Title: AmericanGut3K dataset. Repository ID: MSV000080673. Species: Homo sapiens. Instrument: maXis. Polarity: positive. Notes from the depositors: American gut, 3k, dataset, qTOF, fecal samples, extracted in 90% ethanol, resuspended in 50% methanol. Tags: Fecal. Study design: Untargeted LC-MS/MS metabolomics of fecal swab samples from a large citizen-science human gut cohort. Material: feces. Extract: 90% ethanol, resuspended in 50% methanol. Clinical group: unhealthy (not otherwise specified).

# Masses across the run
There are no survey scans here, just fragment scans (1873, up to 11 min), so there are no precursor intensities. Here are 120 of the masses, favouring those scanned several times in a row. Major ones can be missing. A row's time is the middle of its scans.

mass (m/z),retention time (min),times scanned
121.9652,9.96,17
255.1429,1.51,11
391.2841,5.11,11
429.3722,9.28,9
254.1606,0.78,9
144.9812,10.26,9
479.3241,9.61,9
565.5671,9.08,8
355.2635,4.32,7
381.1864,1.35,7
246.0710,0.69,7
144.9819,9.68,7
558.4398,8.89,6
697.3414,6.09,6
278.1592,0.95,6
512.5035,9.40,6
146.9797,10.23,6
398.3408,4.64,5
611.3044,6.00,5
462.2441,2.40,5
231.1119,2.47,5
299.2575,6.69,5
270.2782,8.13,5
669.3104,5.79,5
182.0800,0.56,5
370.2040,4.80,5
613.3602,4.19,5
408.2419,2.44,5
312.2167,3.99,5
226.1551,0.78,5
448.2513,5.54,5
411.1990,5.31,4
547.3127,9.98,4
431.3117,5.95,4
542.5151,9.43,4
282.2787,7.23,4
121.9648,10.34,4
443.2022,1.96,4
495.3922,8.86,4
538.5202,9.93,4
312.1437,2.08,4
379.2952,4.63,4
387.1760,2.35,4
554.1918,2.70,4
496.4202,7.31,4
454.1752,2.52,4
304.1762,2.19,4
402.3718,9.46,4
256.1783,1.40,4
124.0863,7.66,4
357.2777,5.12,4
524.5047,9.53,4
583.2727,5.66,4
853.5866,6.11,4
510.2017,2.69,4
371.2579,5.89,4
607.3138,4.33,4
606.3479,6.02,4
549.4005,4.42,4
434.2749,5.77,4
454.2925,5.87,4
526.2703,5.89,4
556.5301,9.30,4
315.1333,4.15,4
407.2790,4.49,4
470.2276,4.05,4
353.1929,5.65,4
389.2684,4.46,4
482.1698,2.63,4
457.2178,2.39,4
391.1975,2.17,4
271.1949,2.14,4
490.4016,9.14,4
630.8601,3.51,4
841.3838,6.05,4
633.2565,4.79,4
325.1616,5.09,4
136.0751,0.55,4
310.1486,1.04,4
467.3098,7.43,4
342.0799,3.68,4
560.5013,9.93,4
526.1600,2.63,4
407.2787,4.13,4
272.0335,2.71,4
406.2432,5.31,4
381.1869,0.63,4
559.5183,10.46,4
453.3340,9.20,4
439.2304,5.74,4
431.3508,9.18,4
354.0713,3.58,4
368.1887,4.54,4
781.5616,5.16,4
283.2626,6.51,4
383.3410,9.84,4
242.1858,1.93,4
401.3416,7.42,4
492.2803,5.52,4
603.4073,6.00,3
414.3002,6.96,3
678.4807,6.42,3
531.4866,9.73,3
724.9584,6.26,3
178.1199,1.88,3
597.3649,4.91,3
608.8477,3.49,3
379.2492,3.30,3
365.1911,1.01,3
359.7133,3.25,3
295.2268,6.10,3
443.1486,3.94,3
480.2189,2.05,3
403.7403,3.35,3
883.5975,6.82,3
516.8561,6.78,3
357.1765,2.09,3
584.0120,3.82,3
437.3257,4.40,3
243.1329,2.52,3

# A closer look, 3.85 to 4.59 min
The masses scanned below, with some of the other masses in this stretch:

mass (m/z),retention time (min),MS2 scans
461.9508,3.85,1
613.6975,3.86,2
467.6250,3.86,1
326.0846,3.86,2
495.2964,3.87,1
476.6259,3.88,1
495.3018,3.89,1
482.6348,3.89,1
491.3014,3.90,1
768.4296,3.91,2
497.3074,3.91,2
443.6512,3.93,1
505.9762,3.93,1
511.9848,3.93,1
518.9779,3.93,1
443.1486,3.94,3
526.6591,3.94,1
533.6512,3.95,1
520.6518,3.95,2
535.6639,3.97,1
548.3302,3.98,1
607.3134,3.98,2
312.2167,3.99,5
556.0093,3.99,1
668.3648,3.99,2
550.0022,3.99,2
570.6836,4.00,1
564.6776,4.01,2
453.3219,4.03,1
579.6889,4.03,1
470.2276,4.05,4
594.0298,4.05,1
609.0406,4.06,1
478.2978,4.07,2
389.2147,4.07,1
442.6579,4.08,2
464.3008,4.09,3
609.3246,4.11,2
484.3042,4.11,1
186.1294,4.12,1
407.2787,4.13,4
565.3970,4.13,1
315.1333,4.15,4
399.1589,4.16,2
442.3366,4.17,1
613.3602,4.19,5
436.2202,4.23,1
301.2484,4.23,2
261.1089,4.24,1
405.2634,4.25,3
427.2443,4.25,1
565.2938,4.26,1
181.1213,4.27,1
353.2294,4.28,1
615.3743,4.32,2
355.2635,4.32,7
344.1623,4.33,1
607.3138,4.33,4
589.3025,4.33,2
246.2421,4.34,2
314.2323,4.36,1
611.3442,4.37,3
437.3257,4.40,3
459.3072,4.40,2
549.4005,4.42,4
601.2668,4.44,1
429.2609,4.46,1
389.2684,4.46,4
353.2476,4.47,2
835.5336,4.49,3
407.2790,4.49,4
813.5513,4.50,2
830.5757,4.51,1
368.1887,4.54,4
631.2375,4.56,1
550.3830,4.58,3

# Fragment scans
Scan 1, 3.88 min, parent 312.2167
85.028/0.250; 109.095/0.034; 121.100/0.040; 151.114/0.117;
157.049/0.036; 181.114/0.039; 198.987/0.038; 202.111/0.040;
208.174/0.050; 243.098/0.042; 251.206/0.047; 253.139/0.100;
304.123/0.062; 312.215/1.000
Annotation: The ion is C17H30NO4+.

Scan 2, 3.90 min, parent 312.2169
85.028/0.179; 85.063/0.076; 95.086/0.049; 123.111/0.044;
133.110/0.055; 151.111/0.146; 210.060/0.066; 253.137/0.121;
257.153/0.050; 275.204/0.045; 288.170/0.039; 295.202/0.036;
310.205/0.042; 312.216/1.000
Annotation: Ion C17H30NO4+, likely [M+H]+ of C17H29NO4; structure open.

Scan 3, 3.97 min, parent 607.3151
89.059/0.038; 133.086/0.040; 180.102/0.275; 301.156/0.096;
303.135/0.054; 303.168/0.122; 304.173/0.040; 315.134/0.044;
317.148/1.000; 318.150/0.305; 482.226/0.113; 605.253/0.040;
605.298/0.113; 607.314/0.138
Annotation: Ion C33H43N4O7+, likely [M+H]+ of C33H42N4O7; structure open. Estimated probability 0.78. Class: Tetrapyrroles and derivatives. This scan alone may not settle the call.
Annotated peaks:
180.102 C10H14NO2+
301.156 C22H21O+
303.168 C17H23N2O3+
315.134 C17H19N2O4+
317.148 C17H21N2O4+
607.314 C33H43N4O7+ precursor

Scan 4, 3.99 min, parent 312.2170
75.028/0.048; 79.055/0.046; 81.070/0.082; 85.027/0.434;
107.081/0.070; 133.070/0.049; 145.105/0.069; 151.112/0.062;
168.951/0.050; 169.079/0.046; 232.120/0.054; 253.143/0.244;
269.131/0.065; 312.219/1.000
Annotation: Precursor loses C3H9N to 253.143. By mass alone: 81.070 C6H9+. Ranked ion formulas (unconfirmed): C17H30NO4+, score 0.27.

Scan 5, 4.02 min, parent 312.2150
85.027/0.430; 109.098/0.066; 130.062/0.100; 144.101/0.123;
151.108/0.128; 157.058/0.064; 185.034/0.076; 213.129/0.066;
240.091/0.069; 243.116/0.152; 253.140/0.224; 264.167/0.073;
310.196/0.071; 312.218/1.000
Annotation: acylcarnitine; CAR 10:2; C17H29NO4; [M+H]+.
Annotated peaks:
85.027 C4H5O2+
144.101 C7H14NO2+
312.218 C17H30NO4+ precursor

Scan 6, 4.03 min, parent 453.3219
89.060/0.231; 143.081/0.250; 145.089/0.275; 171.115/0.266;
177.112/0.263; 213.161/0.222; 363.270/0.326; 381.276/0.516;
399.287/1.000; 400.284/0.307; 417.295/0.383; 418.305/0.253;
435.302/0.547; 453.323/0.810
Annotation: Precursor loses 3 H2O to 399.287. By mass alone: 89.060 C4H9O2+. Commonly read as 89.060 (polyethylene glycol unit), though other structures fit.

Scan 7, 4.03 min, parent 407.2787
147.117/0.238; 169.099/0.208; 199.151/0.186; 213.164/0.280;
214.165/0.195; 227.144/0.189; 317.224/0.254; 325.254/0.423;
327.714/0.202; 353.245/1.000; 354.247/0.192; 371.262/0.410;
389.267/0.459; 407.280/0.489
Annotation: The ion is C24H39O5+.

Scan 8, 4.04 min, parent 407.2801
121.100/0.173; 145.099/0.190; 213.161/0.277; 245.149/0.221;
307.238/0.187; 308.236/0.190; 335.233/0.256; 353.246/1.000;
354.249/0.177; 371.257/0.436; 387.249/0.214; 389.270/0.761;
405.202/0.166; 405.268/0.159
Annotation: The ion is C24H39O5+.

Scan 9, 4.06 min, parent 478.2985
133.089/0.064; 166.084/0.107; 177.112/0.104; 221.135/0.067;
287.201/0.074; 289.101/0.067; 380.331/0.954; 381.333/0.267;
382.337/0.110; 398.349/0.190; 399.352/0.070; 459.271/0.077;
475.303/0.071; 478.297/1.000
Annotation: Best ion formula, uncertain: C27H44NO4S+. Estimated probability 0.53.
Annotated peaks:
166.084 C9H12NO2+
221.135 C14H21S+
380.331 C27H42N+
478.297 C27H44NO4S+ precursor

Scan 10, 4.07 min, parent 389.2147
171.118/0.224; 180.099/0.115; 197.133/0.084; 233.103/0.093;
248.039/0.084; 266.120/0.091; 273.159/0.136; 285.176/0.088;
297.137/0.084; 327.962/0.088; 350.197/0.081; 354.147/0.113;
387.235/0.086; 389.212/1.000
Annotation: Best ion formula, uncertain: C19H33O8+. This scan alone may not settle the call.

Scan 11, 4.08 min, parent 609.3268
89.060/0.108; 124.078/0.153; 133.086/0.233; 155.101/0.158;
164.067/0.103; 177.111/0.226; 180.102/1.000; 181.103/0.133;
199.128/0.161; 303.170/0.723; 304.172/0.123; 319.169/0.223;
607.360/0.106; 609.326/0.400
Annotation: Ion C33H45N4O7+, likely [M+H]+ of C33H44N4O7; structure open. Estimated probability 0.75.
Annotated peaks:
180.102 C10H14NO2+
303.170 C17H23N2O3+
319.169 C22H23O2+
609.326 C33H45N4O7+ precursor

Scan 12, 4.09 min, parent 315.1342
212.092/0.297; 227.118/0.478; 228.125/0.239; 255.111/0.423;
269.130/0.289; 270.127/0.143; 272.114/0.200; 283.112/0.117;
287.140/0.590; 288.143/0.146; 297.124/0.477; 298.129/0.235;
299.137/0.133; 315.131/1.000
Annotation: Ion C17H19N2O4+, likely [M+H]+ of C17H18N2O4; structure open. Estimated probability 0.82.
Annotated peaks:
212.092 C10H14NO4+
227.118 C14H15N2O+
255.111 C15H15N2O2+
287.140 C16H19N2O3+
297.124 C17H17N2O3+
315.131 C17H19N2O4+ precursor
Ranked candidates for C17H18N2O4 [M+H]+:
C=CC1=C(C)C(=O)NC1=Cc1[nH]c(C=O)c(CCC(=O)O)c1C, p=9%
C=CC1=C(C)C(=Cc2[nH]c(C=O)c(CCC(=O)O)c2C)NC1=O, p=6%
other, p=85%

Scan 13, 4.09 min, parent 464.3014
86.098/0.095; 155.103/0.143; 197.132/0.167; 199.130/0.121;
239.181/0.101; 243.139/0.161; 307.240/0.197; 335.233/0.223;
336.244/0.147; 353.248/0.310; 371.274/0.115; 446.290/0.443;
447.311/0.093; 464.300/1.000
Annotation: Best ion formula, uncertain: C26H42NO6+.

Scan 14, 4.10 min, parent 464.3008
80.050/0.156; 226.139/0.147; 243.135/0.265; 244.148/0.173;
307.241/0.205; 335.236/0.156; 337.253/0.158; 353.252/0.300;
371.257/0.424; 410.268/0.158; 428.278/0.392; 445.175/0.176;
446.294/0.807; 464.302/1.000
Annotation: Best ion formula, uncertain: C26H42NO6+.

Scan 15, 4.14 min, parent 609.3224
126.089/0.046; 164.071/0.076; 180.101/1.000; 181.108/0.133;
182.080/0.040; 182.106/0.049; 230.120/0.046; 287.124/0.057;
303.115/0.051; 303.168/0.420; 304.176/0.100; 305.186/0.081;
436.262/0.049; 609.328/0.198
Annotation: Ion C33H45N4O7+, likely [M+H]+ of C33H44N4O7; structure open. This scan alone may not settle the call. Estimated probability 0.75.
Annotated peaks:
164.071 C9H10NO2+
180.101 C10H14NO2+
181.108 C8H13N4O+
303.168 C17H23N2O3+
436.262 C31H34NO+
609.328 C33H45N4O7+ precursor

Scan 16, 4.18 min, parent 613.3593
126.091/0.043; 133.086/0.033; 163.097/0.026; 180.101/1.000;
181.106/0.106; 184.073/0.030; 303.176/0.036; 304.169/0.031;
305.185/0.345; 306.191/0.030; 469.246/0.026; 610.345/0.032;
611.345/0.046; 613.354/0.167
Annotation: Best ion formula, uncertain: C33H49N4O7+. Estimated probability 0.70.
Annotated peaks:
126.091 C7H12NO+
180.101 C10H14NO2+
305.185 C17H25N2O3+
613.354 C33H49N4O7+ precursor

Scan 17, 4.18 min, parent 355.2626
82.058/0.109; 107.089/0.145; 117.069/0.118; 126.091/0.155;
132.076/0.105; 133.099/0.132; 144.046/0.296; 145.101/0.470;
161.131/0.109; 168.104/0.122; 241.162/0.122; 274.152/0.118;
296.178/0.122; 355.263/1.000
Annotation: Best ion formula, uncertain: C24H35O2+.

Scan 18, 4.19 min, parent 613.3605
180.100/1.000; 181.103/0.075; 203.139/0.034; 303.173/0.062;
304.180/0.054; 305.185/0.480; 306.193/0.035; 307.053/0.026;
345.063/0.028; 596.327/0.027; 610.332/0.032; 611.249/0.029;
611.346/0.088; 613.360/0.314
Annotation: Best ion formula, uncertain: C33H49N4O7+. Estimated probability 0.70.
Annotated peaks:
180.100 C10H14NO2+
303.173 C22H23O+
304.180 C20H22N3+
305.185 C17H25N2O3+
613.360 C33H49N4O7+ precursor

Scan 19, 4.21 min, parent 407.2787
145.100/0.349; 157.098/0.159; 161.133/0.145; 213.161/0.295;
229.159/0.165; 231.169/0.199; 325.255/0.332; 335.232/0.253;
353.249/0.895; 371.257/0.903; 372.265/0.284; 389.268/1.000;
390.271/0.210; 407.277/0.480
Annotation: [M+H]+ of C24H38O5; probably 3-alpha-7-beta-12-keto, CC(CCC(=O)O)C1CCC2C3C(O)CC4CC(O)CCC4(C)C3CC(=O)C12C or a near isomer. Estimated probability 0.73. Class: Steroids and steroid derivatives.
Annotated peaks:
145.100 C11H13+
161.133 C12H17+
213.161 C16H21+
229.159 C16H21O+
371.257 C24H35O3+
389.268 C24H37O4+
407.277 C24H39O5+ precursor
Ranked candidates for C24H38O5 [M+H]+:
3-alpha-7-beta-12-keto, CC(CCC(=O)O)C1CCC2C3C(O)CC4CC(O)CCC4(C)C3CC(=O)C12C, p=23%
CC(CCC(=O)O)C1CCC2C3C(=O)CC4CC(O)CCC4(C)C3C(O)CC12C, p=9%
3alpha,12beta-Dihydroxy-11-oxo-5beta-cholan-24-oic Acid, CC(CCC(=O)O)C1CCC2C3CCC4CC(O)CCC4(C)C3C(=O)C(O)C12C, p=8%
CC(CCC(=O)O)C1CC(=O)C2C3CCC4CC(O)CCC4(C)C3CC(O)C12C, p=3%
other, p=57%

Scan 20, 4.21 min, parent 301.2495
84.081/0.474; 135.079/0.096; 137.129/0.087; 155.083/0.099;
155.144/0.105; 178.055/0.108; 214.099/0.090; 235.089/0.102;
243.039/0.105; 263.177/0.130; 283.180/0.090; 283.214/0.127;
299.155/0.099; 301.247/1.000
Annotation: The ion is C16H33N2O3+. This scan alone may not settle the call.

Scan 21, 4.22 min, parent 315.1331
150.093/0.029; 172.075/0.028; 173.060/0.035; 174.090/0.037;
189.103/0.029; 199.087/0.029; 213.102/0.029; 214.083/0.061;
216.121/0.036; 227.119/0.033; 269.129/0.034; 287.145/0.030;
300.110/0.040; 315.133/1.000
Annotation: Ion C17H19N2O4+, likely [M+H]+ of C17H18N2O4; structure open.

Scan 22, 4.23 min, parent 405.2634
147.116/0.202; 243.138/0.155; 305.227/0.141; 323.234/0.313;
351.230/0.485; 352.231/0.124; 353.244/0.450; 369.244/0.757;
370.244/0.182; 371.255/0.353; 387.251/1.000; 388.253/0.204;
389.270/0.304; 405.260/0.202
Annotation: Ion C24H37O5+, likely [M+H]+ of C24H36O5; structure open.

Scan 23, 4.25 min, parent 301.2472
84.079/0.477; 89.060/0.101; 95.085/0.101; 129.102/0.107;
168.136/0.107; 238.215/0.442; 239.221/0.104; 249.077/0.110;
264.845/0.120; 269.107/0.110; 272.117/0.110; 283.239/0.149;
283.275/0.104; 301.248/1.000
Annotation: Best ion formula, uncertain: C16H33N2O3+.

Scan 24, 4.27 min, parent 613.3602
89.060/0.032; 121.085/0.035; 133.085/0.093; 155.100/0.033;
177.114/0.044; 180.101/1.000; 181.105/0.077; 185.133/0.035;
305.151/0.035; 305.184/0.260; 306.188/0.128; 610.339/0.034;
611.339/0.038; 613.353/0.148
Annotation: Best ion formula, uncertain: C33H49N4O7+. This scan alone may not settle the call. Estimated probability 0.72.
Annotated peaks:
180.101 C10H14NO2+
305.184 C17H25N2O3+
613.353 C33H49N4O7+ precursor

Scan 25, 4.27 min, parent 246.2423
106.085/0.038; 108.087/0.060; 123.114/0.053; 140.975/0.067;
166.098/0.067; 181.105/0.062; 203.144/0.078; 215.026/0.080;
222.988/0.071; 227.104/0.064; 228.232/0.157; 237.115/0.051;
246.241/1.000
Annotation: Ion C14H32NO2+, likely [M+H]+ of C14H31NO2; structure open.

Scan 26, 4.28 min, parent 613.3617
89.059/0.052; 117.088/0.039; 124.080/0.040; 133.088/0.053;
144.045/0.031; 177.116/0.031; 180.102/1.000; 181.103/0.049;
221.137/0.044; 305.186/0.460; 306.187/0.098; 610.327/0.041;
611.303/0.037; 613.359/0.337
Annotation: Best ion formula, uncertain: C33H49N4O7+. Estimated probability 0.70.
Annotated peaks:
180.102 C10H14NO2+
305.186 C17H25N2O3+
613.359 C33H49N4O7+ precursor

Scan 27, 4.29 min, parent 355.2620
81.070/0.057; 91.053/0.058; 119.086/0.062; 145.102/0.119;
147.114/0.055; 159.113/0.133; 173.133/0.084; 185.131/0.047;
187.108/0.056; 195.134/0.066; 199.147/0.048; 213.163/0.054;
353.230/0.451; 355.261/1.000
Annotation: Best ion formula, uncertain: C24H35O2+.

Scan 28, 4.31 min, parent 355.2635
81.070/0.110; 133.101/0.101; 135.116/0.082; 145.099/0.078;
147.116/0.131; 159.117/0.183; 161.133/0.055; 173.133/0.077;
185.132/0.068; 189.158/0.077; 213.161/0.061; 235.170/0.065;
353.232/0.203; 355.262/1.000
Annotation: Best ion formula, uncertain: C24H35O2+.

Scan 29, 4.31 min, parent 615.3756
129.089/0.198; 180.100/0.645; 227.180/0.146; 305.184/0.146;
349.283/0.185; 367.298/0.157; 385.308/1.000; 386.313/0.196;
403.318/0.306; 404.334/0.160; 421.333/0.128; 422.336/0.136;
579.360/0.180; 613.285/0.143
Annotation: The ion is C32H55O11+. This scan alone may not settle the call.

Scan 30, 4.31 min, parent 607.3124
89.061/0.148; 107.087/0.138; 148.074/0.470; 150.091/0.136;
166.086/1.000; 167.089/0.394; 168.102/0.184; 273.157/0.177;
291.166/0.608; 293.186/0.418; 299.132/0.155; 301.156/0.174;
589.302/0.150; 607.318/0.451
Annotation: Ion C33H43N4O7+, likely [M+H]+ of C33H42N4O7; structure open. Estimated probability 0.71.
Annotated peaks:
148.074 C9H10NO+
150.091 C9H12NO+
166.086 C9H12NO2+
168.102 C9H14NO2+
273.157 C16H21N2O2+
299.132 C12H19N4O5+
301.156 C22H21O+
589.302 C33H41N4O6+

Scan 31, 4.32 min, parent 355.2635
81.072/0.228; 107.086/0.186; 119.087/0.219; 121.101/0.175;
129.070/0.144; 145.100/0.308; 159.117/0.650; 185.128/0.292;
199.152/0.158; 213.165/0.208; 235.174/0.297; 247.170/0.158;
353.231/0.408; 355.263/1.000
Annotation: Best ion formula, uncertain: C24H35O2+.

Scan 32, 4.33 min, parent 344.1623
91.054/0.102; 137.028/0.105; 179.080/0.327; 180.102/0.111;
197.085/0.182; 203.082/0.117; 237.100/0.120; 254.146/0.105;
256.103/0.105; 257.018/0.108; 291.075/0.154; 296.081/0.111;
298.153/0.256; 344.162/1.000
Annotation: Best ion formula, uncertain: C18H22N3O4+. This scan alone may not settle the call.

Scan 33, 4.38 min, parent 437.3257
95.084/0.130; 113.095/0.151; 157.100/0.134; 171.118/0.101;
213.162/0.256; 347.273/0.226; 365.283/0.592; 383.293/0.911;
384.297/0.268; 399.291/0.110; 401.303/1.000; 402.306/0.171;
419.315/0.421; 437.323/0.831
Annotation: The ion is C26H45O5+. Estimated probability 0.99. Class: Steroids and steroid derivatives.
Annotated peaks:
113.095 C7H13O+
157.100 C12H13+
213.162 C16H21+
347.273 C26H35+
365.283 C26H37O+
383.293 C26H39O2+
401.303 C26H41O3+
419.315 C26H43O4+
437.323 C26H45O5+ precursor

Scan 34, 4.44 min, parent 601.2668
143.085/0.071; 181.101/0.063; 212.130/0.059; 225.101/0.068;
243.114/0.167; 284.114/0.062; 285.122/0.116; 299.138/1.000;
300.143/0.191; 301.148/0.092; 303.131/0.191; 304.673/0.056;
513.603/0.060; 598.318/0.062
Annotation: Best ion formula, uncertain: C33H37N4O7+. Estimated probability 0.57. Class: Tetrapyrroles and derivatives.
Annotated peaks:
143.085 C11H11+
181.101 C14H13+
225.101 C14H13N2O+
243.114 C19H15+
285.122 C16H17N2O3+
299.138 C17H19N2O3+
303.131 C16H19N2O4+

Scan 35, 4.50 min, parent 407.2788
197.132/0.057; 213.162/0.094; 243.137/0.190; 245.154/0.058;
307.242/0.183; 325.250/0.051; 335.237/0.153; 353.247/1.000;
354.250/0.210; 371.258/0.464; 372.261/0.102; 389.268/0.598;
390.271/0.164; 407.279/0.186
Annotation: [M+H]+ of C24H38O5. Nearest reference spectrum 3-alpha-7-beta-12-keto, CC(CCC(=O)O)C1CCC2C3C(O)CC4CC(O)CCC4(C)C3CC(=O)C12C; the fit is partial, so an isomer is as likely. Ambiguous: 7-Ketodeoxycholic acid (CC(CCC(=O)O)C1CCC2C3C(=O)CC4CC(O)CCC4(C)C3CC(O)C12C) fits too. (Steroids and steroid derivatives).
Annotated peaks:
197.132 C15H17+
213.162 C16H21+
245.154 C16H21O2+
307.242 C23H31+
335.237 C24H31O+
353.247 C24H33O2+
371.258 C24H35O3+
389.268 C24H37O4+
407.279 C24H39O5+ precursor

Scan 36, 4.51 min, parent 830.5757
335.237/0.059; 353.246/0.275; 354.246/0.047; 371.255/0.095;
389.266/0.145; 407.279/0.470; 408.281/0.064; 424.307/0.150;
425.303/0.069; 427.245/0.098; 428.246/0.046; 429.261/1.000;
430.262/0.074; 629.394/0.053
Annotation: Appears at about the same time as scan 35, and together they fit one molecule, C24H38O5, as [M+H]+ there and [2M+NH4]+ here. That would make the ion C48H80NO10+.
Annotated peaks:
335.237 C24H31O+
353.246 C24H33O2+
354.246 C16H36NO7+
371.255 C24H35O3+
389.266 C24H37O4+
424.307 C24H42NO5+
425.303 C28H41O3+
427.245 C26H35O5+
429.261 C26H37O5+

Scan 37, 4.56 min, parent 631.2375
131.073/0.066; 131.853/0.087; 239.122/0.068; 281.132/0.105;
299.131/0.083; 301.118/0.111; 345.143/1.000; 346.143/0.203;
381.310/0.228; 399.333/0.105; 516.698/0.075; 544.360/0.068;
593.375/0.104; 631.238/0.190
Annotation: No confident match or formula.

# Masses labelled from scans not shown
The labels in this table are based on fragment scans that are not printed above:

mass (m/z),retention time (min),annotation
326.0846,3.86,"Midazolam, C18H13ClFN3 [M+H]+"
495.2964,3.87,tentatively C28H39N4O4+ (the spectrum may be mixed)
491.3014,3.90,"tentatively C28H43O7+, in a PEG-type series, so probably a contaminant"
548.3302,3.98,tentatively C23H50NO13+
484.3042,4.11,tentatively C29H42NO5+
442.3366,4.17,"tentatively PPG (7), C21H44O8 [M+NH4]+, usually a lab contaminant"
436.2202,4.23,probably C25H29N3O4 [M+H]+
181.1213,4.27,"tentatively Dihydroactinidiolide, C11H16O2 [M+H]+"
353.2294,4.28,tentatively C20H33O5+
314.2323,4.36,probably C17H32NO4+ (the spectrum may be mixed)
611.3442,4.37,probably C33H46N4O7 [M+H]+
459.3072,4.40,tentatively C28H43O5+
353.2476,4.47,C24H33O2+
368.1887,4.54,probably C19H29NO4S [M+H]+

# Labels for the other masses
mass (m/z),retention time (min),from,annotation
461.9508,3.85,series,"likely a PEG-type polymer or detergent, in a series with steps of C2H4O"
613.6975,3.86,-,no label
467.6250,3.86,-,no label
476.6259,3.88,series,"likely a PEG-type polymer or detergent, in a series with steps of C2H4O"
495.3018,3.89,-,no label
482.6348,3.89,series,"likely a PEG-type polymer or detergent, in a series with steps of C2H4O"
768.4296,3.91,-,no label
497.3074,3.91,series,"likely a PEG-type polymer or detergent, in a series with steps of C2H4O"
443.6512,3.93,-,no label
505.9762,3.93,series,"likely a PEG-type polymer or detergent, in a series with steps of C2H4O"
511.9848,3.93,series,"likely a PEG-type polymer or detergent, in a series with steps of C2H4O"
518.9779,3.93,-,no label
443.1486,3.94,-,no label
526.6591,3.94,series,"likely a PEG-type polymer or detergent, in a series with steps of C2H4O"
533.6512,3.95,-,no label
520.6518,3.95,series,"likely a PEG-type polymer or detergent, in a series with steps of C2H4O"
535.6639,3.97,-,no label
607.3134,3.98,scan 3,probably C33H42N4O7 [M+H]+
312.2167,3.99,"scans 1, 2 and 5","CAR 10:2, C17H29NO4 [M+H]+"
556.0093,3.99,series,"likely a PEG-type polymer or detergent, in a series with steps of C2H4O"
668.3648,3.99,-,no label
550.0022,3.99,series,"likely a PEG-type polymer or detergent, in a series with steps of C2H4O"
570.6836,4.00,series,"likely a PEG-type polymer or detergent, in a series with steps of C2H4O"
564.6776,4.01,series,"likely a PEG-type polymer or detergent, in a series with steps of C2H4O"
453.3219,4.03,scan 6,no label
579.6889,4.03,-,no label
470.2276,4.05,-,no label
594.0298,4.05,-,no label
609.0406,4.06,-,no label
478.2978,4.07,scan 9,tentatively C27H44NO4S+
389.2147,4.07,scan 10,tentatively C19H33O8+
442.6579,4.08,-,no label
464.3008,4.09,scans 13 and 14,tentatively C26H42NO6+
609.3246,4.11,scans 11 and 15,probably C33H44N4O7 [M+H]+
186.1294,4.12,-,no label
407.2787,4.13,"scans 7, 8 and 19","likely 3-alpha-7-beta-12-keto or an isomer, C24H38O5 [M+H]+"
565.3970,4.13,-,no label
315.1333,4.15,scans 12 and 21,probably C17H18N2O4 [M+H]+
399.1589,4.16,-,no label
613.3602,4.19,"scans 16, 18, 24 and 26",tentatively C33H49N4O7+
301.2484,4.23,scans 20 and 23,probably C16H33N2O3+
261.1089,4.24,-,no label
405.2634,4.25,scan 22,probably C24H36O5 [M+H]+
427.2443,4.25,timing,probably [M+Na]+ of the molecule that gives 405.2634 (C24H36O5)
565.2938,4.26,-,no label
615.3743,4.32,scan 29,probably C32H55O11+
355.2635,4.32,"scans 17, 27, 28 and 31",tentatively C24H35O2+
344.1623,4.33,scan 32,tentatively C18H22N3O4+
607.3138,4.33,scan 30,probably C33H42N4O7 [M+H]+
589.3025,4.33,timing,probably [M+H-H2O]+ of the molecule that gives 607.3138 (C33H42N4O7)
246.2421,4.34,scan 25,probably C14H31NO2 [M+H]+
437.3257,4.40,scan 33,C26H45O5+
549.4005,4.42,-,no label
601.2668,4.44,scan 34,tentatively C33H37N4O7+
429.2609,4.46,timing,probably [M+Na]+ of the molecule that gives 407.2790 (tentatively 3-alpha-7-beta-12-keto or an isomer)
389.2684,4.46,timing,probably [M+H-H2O]+ of the molecule that gives 407.2790 (tentatively 3-alpha-7-beta-12-keto or an isomer)
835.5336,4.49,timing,probably [2M+Na]+ of the molecule that gives 407.2790 (tentatively 3-alpha-7-beta-12-keto or an isomer)
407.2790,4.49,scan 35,"tentatively 3-alpha-7-beta-12-keto or an isomer, C24H38O5 [M+H]+"
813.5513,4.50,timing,probably [2M+H]+ of the molecule that gives 407.2790 (tentatively 3-alpha-7-beta-12-keto or an isomer)
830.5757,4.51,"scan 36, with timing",probably [2M+NH4]+ of the molecule that gives 407.2790 (tentatively 3-alpha-7-beta-12-keto or an isomer)
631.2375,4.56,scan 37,no label
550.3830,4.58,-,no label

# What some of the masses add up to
- At 4.25 min, 2 masses probably come from one molecule, C24H36O5: 405.2634 [M+H]+ and 427.2443 [M+Na]+.
- At 4.33 min, 2 masses probably come from one molecule, C33H42N4O7: 607.3138 [M+H]+ and 589.3025 [M+H-H2O]+.
- At 4.49 min, 6 masses probably come from one molecule, tentatively 3-alpha-7-beta-12-keto or an isomer (C24H38O5): 407.2790 [M+H]+, 429.2609 [M+Na]+, 389.2684 [M+H-H2O]+, 813.5513 [2M+H]+, 835.5336 [2M+Na]+ and 830.5757 [2M+NH4]+.